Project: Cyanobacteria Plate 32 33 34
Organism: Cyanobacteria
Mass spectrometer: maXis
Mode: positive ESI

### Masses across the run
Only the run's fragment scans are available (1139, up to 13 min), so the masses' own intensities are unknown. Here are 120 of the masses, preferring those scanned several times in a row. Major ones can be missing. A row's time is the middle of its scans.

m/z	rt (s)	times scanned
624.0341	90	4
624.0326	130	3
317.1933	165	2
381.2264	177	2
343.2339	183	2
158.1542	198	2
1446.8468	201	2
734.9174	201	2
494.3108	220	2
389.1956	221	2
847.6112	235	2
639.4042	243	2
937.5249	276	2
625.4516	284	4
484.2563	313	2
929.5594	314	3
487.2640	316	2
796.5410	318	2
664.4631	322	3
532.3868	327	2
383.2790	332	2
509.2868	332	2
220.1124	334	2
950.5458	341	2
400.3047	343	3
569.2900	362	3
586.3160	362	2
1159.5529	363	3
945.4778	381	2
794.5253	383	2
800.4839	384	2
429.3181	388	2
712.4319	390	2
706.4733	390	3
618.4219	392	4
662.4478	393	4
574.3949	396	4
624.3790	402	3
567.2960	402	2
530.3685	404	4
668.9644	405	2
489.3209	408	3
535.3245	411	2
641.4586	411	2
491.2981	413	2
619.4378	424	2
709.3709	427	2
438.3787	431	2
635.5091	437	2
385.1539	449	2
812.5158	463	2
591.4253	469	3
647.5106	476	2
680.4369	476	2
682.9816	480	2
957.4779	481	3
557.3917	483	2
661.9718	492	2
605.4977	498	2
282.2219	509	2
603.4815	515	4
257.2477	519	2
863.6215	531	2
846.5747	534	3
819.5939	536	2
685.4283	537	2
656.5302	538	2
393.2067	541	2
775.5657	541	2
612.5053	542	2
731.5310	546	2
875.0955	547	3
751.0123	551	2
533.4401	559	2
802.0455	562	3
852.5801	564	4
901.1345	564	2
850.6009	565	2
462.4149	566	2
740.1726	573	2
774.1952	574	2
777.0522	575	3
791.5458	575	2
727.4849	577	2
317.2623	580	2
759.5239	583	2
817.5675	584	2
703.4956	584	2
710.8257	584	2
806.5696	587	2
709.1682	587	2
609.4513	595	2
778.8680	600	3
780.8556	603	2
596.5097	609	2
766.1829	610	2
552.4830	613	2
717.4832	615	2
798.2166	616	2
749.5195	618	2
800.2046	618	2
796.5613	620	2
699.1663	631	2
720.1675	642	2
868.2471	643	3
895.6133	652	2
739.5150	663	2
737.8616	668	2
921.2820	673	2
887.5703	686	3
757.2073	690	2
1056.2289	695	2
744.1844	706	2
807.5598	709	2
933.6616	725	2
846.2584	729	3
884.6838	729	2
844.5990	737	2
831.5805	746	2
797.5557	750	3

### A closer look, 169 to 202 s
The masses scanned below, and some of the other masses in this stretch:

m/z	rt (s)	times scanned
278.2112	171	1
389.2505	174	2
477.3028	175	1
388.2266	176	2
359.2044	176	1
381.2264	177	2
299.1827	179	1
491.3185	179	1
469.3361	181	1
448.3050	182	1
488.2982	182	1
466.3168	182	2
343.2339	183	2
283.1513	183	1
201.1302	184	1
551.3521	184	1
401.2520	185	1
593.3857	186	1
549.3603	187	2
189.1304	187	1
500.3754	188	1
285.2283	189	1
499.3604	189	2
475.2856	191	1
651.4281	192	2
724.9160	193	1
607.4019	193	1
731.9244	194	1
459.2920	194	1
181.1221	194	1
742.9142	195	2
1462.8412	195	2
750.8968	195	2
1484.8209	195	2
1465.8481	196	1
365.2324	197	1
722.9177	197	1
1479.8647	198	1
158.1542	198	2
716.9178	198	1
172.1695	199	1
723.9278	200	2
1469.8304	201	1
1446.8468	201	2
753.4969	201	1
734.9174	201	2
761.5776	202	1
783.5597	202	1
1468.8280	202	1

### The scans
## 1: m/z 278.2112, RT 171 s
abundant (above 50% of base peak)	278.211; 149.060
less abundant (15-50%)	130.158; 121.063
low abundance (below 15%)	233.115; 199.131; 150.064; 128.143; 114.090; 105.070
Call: By mass alone: 128.143 C8H18N+, 105.070 C8H9+.

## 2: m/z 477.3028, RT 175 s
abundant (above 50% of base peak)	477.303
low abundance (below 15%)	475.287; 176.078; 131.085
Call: Best ion formula, uncertain: C32H37N4+.

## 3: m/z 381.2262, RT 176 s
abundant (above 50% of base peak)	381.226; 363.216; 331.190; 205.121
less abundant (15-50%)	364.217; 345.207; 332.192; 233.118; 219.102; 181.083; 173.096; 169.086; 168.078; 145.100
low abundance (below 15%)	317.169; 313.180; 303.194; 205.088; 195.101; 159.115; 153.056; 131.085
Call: Ion C21H33O6+, likely [M+H]+ of C21H32O6; structure open. (p = 0.91).
Peak assignments: 131.085 C10H11+; 168.078 C9H12O3+•; 169.086 C9H13O3+; 173.096 C12H13O+; 195.101 C11H15O3+; 205.121 C13H17O2+; 219.102 C13H15O3+; 233.118 C14H17O3+; 303.194 C19H27O3+ (loss of C2H6O3); 313.180 C20H25O3+; 331.190 C20H27O4+; 345.207 C21H29O4+ (loss of 2 H2O); 363.216 C21H31O5+ (loss of H2O); 381.226 precursor

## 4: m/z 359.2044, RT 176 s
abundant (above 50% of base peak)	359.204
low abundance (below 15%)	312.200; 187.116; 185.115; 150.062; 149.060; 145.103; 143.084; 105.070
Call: Best ion formula, uncertain: C14H27N6O5+. This scan alone may not settle the call.

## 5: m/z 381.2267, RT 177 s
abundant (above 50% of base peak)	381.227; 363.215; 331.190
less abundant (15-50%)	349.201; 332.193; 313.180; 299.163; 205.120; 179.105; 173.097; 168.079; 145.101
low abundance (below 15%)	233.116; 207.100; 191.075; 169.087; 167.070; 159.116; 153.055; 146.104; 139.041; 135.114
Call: Ion C21H33O6+, likely [M+H]+ of C21H32O6; structure open. (p = 0.90).
Peak assignments: 145.101 C11H13+; 153.055 C8H9O3+; 159.116 C12H15+; 167.070 C9H11O3+; 168.079 C9H12O3+•; 173.097 C12H13O+; 207.100 C12H15O3+; 233.116 C14H17O3+; 299.163 C19H23O3+; 313.180 C20H25O3+; 331.190 C20H27O4+; 349.201 C20H29O5+ (loss of CH4O); 363.215 C21H31O5+ (loss of H2O); 381.227 precursor

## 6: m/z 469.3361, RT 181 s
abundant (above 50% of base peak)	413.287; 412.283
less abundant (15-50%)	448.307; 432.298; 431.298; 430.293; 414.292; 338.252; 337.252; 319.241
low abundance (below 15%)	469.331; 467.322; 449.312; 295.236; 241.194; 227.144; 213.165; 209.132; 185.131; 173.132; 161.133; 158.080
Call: No confident match or formula.

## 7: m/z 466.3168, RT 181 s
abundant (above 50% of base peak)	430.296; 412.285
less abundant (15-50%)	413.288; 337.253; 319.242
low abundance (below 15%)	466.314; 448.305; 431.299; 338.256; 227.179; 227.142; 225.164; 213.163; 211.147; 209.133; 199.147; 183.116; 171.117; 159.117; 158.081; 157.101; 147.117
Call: glycocholic acid, C26H43NO6, [M+H]+, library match (level 2). SMILES CC(CCC(=O)NCC(=O)O)C1CCC2C3C(O)CC4CC(O)CCC4(C)C3CC(O)C12C.
Peak assignments: 157.101 C12H13+; 158.081 C7H12NO3+ from *C(C)CCC(=O)NCC(=O)O; 159.117 C12H15+; 171.117 C13H15+; 183.116 C14H15+; 199.147 C15H19+; 209.133 C16H17+; 211.147 C16H19+; 213.163 C16H21+; 225.164 C17H21+; 227.142 C16H19O+; 227.179 C17H23+; 319.242 C24H31+; 337.253 C24H33O+; 412.285 C26H38NO3+ (loss of 3 H2O); 430.296 C26H40NO4+ (loss of 2 H2O); 448.305 C26H42NO5+ (loss of H2O); 466.314 precursor

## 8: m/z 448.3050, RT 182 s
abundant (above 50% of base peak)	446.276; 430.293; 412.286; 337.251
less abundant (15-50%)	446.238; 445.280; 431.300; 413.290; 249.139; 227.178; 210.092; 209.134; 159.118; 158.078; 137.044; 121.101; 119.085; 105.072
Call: Appears at about the same time as scan 7, and together they fit one molecule, C26H43NO6, as [M+H]+ there and [M+H-H2O]+ here. So this ion is probably C26H42NO5+.
Peak assignments: 119.085 C9H11+; 121.101 C9H13+; 137.044 C4H9O5+; 209.134 C16H17+; 210.092 C14H12NO+; 227.178 C17H23+; 337.251 C24H33O+; 412.286 C26H38NO3+ (loss of 2 H2O); 430.293 C26H40NO4+ (loss of H2O); 431.300 C26H41NO4+•

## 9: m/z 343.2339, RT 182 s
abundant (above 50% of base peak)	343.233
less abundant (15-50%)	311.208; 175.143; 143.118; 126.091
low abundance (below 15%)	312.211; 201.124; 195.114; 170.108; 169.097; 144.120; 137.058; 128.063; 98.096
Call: Ion C16H31N4O4+, likely [M+H]+ of C16H30N4O4; structure open. (p = 0.87).
Chance of each structure for C16H30N4O4 [M+H]+: COC(=O)NCCCCCCNC(=O)NCCCCCCN=C=O (in silico): 0.18; something else: 0.82
Peak assignments: 98.096 C6H12N+; 126.091 C7H12NO+; 143.118 C7H15N2O+; 169.097 C8H13N2O2+; 201.124 C9H17N2O3+; 311.208 C15H27N4O3+ (loss of CH4O); 343.233 precursor

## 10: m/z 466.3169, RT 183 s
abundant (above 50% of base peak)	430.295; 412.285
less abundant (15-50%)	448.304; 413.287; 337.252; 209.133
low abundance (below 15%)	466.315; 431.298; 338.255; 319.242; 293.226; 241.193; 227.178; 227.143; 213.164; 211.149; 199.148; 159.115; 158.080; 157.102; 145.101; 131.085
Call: Neutral formula C26H43NO6 ([M+H]+); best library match glycocholic acid, SMILES CC(CCC(=O)NCC(=O)O)C1CCC2C3C(O)CC4CC(O)CCC4(C)C3CC(O)C12C.
Peak assignments: 157.102 C12H13+; 158.080 C7H12NO3+ from *C(C)CCC(=O)NCC(=O)O; 199.148 C15H19+; 209.133 C16H17+; 211.149 C16H19+; 213.164 C16H21+; 227.143 C16H19O+; 319.242 C24H31+; 337.252 C24H33O+; 412.285 C26H38NO3+ (loss of 3 H2O); 430.295 C26H40NO4+ (loss of 2 H2O); 448.304 C26H42NO5+ (loss of H2O); 466.315 precursor

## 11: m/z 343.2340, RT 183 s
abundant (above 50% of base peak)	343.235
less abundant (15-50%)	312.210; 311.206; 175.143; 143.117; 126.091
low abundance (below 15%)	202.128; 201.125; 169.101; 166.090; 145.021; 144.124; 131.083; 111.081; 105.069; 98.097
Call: Ion C16H31N4O4+, likely [M+H]+ of C16H30N4O4; structure open. (p = 0.86).
Chance of each structure for C16H30N4O4 [M+H]+: COC(=O)NCCCCCCNC(=O)NCCCCCCN=C=O (in silico): 0.18; something else: 0.82
Peak assignments: 98.097 C6H12N+; 105.069 C8H9+; 111.081 C7H11O+; 126.091 C7H12NO+; 143.117 C7H15N2O+; 169.101 C13H13+; 311.206 C15H27N4O3+ (loss of CH4O); 343.235 precursor

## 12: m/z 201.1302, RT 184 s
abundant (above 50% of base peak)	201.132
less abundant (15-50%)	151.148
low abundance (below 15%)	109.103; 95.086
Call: Ion C11H21OS+, likely [M+H]+ of C11H20OS; structure open. (p = 0.89).
Chance of each structure for C11H20OS [M+H]+: CC(C)C1(C(C)C)CS(=O)C12CC2: 0.14; CC1CSOC2CC(C)(C)CCC12: 0.05; 2,5,6-trimethyl-2-sulfanyloxybicyclo[2.2.2]octane, CC1C2CCC(C1C)C(C)(OS)C2: 0.04; something else: 0.77
Peak assignments: 95.086 C7H11+; 151.148 C11H19+ (loss of H2OS); 201.132 precursor

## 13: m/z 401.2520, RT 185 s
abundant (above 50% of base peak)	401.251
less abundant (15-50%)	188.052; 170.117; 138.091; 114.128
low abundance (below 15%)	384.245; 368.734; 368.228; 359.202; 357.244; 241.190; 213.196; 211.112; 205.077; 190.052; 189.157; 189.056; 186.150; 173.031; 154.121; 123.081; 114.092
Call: By mass alone: 123.081 C8H11O+, 114.128 C7H16N+, 114.092 C6H12NO+.

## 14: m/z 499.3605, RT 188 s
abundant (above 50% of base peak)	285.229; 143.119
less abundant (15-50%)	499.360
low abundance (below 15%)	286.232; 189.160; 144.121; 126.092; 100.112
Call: By mass alone: 143.119 C7H15N2O+, 126.092 C7H12NO+.

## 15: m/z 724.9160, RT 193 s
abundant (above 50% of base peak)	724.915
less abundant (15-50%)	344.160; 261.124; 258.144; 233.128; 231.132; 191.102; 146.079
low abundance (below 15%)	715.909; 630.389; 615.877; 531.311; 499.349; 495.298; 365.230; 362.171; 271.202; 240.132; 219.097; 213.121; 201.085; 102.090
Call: Unknown.

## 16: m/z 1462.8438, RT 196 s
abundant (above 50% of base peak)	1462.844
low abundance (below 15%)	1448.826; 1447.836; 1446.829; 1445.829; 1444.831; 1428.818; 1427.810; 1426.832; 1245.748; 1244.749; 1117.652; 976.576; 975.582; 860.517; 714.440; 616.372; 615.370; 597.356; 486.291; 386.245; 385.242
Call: Mass differences fit H2O to 1444.831, H2O + NH3 to 1427.810.

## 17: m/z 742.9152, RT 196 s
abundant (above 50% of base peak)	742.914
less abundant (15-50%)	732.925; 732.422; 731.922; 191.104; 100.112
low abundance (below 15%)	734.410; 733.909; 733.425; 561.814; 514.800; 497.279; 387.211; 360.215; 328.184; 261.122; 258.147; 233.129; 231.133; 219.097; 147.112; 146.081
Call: By mass alone: 147.112 C6H15N2O2+, 146.081 C6H12NO3+, 100.112 C6H14N+.

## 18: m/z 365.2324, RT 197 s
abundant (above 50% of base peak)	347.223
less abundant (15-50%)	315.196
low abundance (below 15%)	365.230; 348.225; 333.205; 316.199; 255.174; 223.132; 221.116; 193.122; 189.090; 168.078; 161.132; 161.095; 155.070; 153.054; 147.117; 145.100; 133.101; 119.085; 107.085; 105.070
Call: Best ion formula, uncertain: C21H33O5+. (p = 0.85).
Peak assignments: 105.070 C8H9+; 119.085 C9H11+; 133.101 C10H13+; 145.100 C11H13+; 147.117 C11H15+; 155.070 C8H11O3+; 161.095 C11H13O+; 189.090 C12H13O2+; 193.122 C12H17O2+; 221.116 C13H17O3+; 223.132 C13H19O3+; 255.174 C18H23O+; 315.196 C20H27O3+; 333.205 C20H29O4+ (loss of CH4O); 347.223 C21H31O4+ (loss of H2O); 365.230 precursor

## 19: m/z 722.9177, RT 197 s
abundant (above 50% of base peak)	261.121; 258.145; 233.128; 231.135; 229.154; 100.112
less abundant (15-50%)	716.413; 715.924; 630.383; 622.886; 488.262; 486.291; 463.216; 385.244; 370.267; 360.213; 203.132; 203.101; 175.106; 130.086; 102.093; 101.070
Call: By mass alone: 101.070 C4H9N2O+, 100.112 C6H14N+.

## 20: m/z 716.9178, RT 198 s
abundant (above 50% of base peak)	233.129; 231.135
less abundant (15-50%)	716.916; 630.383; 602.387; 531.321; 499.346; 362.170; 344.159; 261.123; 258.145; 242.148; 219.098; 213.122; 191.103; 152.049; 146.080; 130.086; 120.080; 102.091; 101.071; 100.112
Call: By mass alone: 120.080 C8H10N+, 101.071 C4H9N2O+, 100.112 C6H14N+.

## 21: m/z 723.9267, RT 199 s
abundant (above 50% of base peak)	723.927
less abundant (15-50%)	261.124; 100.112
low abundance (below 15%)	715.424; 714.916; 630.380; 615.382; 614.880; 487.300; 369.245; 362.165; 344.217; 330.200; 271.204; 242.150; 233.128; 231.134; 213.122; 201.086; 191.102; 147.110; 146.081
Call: By mass alone: 146.081 C6H12NO3+, 100.112 C6H14N+.

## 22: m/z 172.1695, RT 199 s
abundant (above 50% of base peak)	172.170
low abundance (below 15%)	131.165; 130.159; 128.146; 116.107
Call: Ion C10H22NO+, likely [M+H]+ of C10H21NO; structure open. (p = 1.00). Likely class: Carboxylic acids and derivatives.
Chance of each structure for C10H21NO [M+H]+: N,N-Dibutylacetamide, CCCCN(CCCC)C(C)=O: 0.38; something else: 0.62
Peak assignments: 116.107 C6H14NO+ (loss of C4H8); 130.159 C8H20N+ (loss of C2H2O); 172.170 precursor

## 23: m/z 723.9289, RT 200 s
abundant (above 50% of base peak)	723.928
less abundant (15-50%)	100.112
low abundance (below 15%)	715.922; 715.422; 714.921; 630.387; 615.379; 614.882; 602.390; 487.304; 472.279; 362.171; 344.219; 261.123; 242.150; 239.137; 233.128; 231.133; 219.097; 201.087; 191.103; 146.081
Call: By mass alone: 146.081 C6H12NO3+, 100.112 C6H14N+.

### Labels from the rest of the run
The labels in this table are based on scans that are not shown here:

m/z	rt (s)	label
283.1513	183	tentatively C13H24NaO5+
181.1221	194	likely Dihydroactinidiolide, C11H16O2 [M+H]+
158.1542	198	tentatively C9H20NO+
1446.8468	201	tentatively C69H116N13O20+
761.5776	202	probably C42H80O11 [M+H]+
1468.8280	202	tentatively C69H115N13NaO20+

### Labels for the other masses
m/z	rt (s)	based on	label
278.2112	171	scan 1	not assigned
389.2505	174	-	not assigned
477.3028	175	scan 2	tentatively C32H37N4+
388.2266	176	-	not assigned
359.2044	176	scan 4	tentatively C14H27N6O5+
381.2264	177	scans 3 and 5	probably C21H32O6 [M+H]+
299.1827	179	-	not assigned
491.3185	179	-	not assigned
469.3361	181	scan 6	not assigned
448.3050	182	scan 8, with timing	probably [M+H-H2O]+ of the molecule that gives 466.3168 (putatively glycocholic acid)
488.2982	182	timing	probably [M+Na]+ of the molecule that gives 466.3168 (putatively glycocholic acid)
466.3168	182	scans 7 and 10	putatively glycocholic acid, C26H43NO6 [M+H]+
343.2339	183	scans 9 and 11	probably C16H30N4O4 [M+H]+
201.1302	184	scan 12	probably C11H20OS [M+H]+
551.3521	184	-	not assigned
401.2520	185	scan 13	not assigned
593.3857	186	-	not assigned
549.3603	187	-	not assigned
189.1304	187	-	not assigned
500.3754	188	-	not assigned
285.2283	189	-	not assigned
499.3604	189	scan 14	not assigned
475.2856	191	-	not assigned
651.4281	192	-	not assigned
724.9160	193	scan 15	not assigned
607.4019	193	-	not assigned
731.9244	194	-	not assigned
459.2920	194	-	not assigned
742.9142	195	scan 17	not assigned
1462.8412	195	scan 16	not assigned
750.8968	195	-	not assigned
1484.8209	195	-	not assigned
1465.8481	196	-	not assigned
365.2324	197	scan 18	tentatively C21H33O5+
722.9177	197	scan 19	not assigned
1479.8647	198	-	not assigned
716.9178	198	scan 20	not assigned
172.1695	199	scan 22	probably C10H21NO [M+H]+
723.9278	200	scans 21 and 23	not assigned
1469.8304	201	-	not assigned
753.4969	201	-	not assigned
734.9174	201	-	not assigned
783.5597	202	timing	probably [M+Na]+ of the molecule that gives 761.5776 (C42H80O11)

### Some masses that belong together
- At 182 s, 3 masses probably come from one molecule, putatively glycocholic acid (C26H43NO6): 466.3168 [M+H]+, 488.2982 [M+Na]+ and 448.3050 [M+H-H2O]+.
- At 202 s, 2 masses probably come from one molecule, C42H80O11: 761.5776 [M+H]+ and 783.5597 [M+Na]+.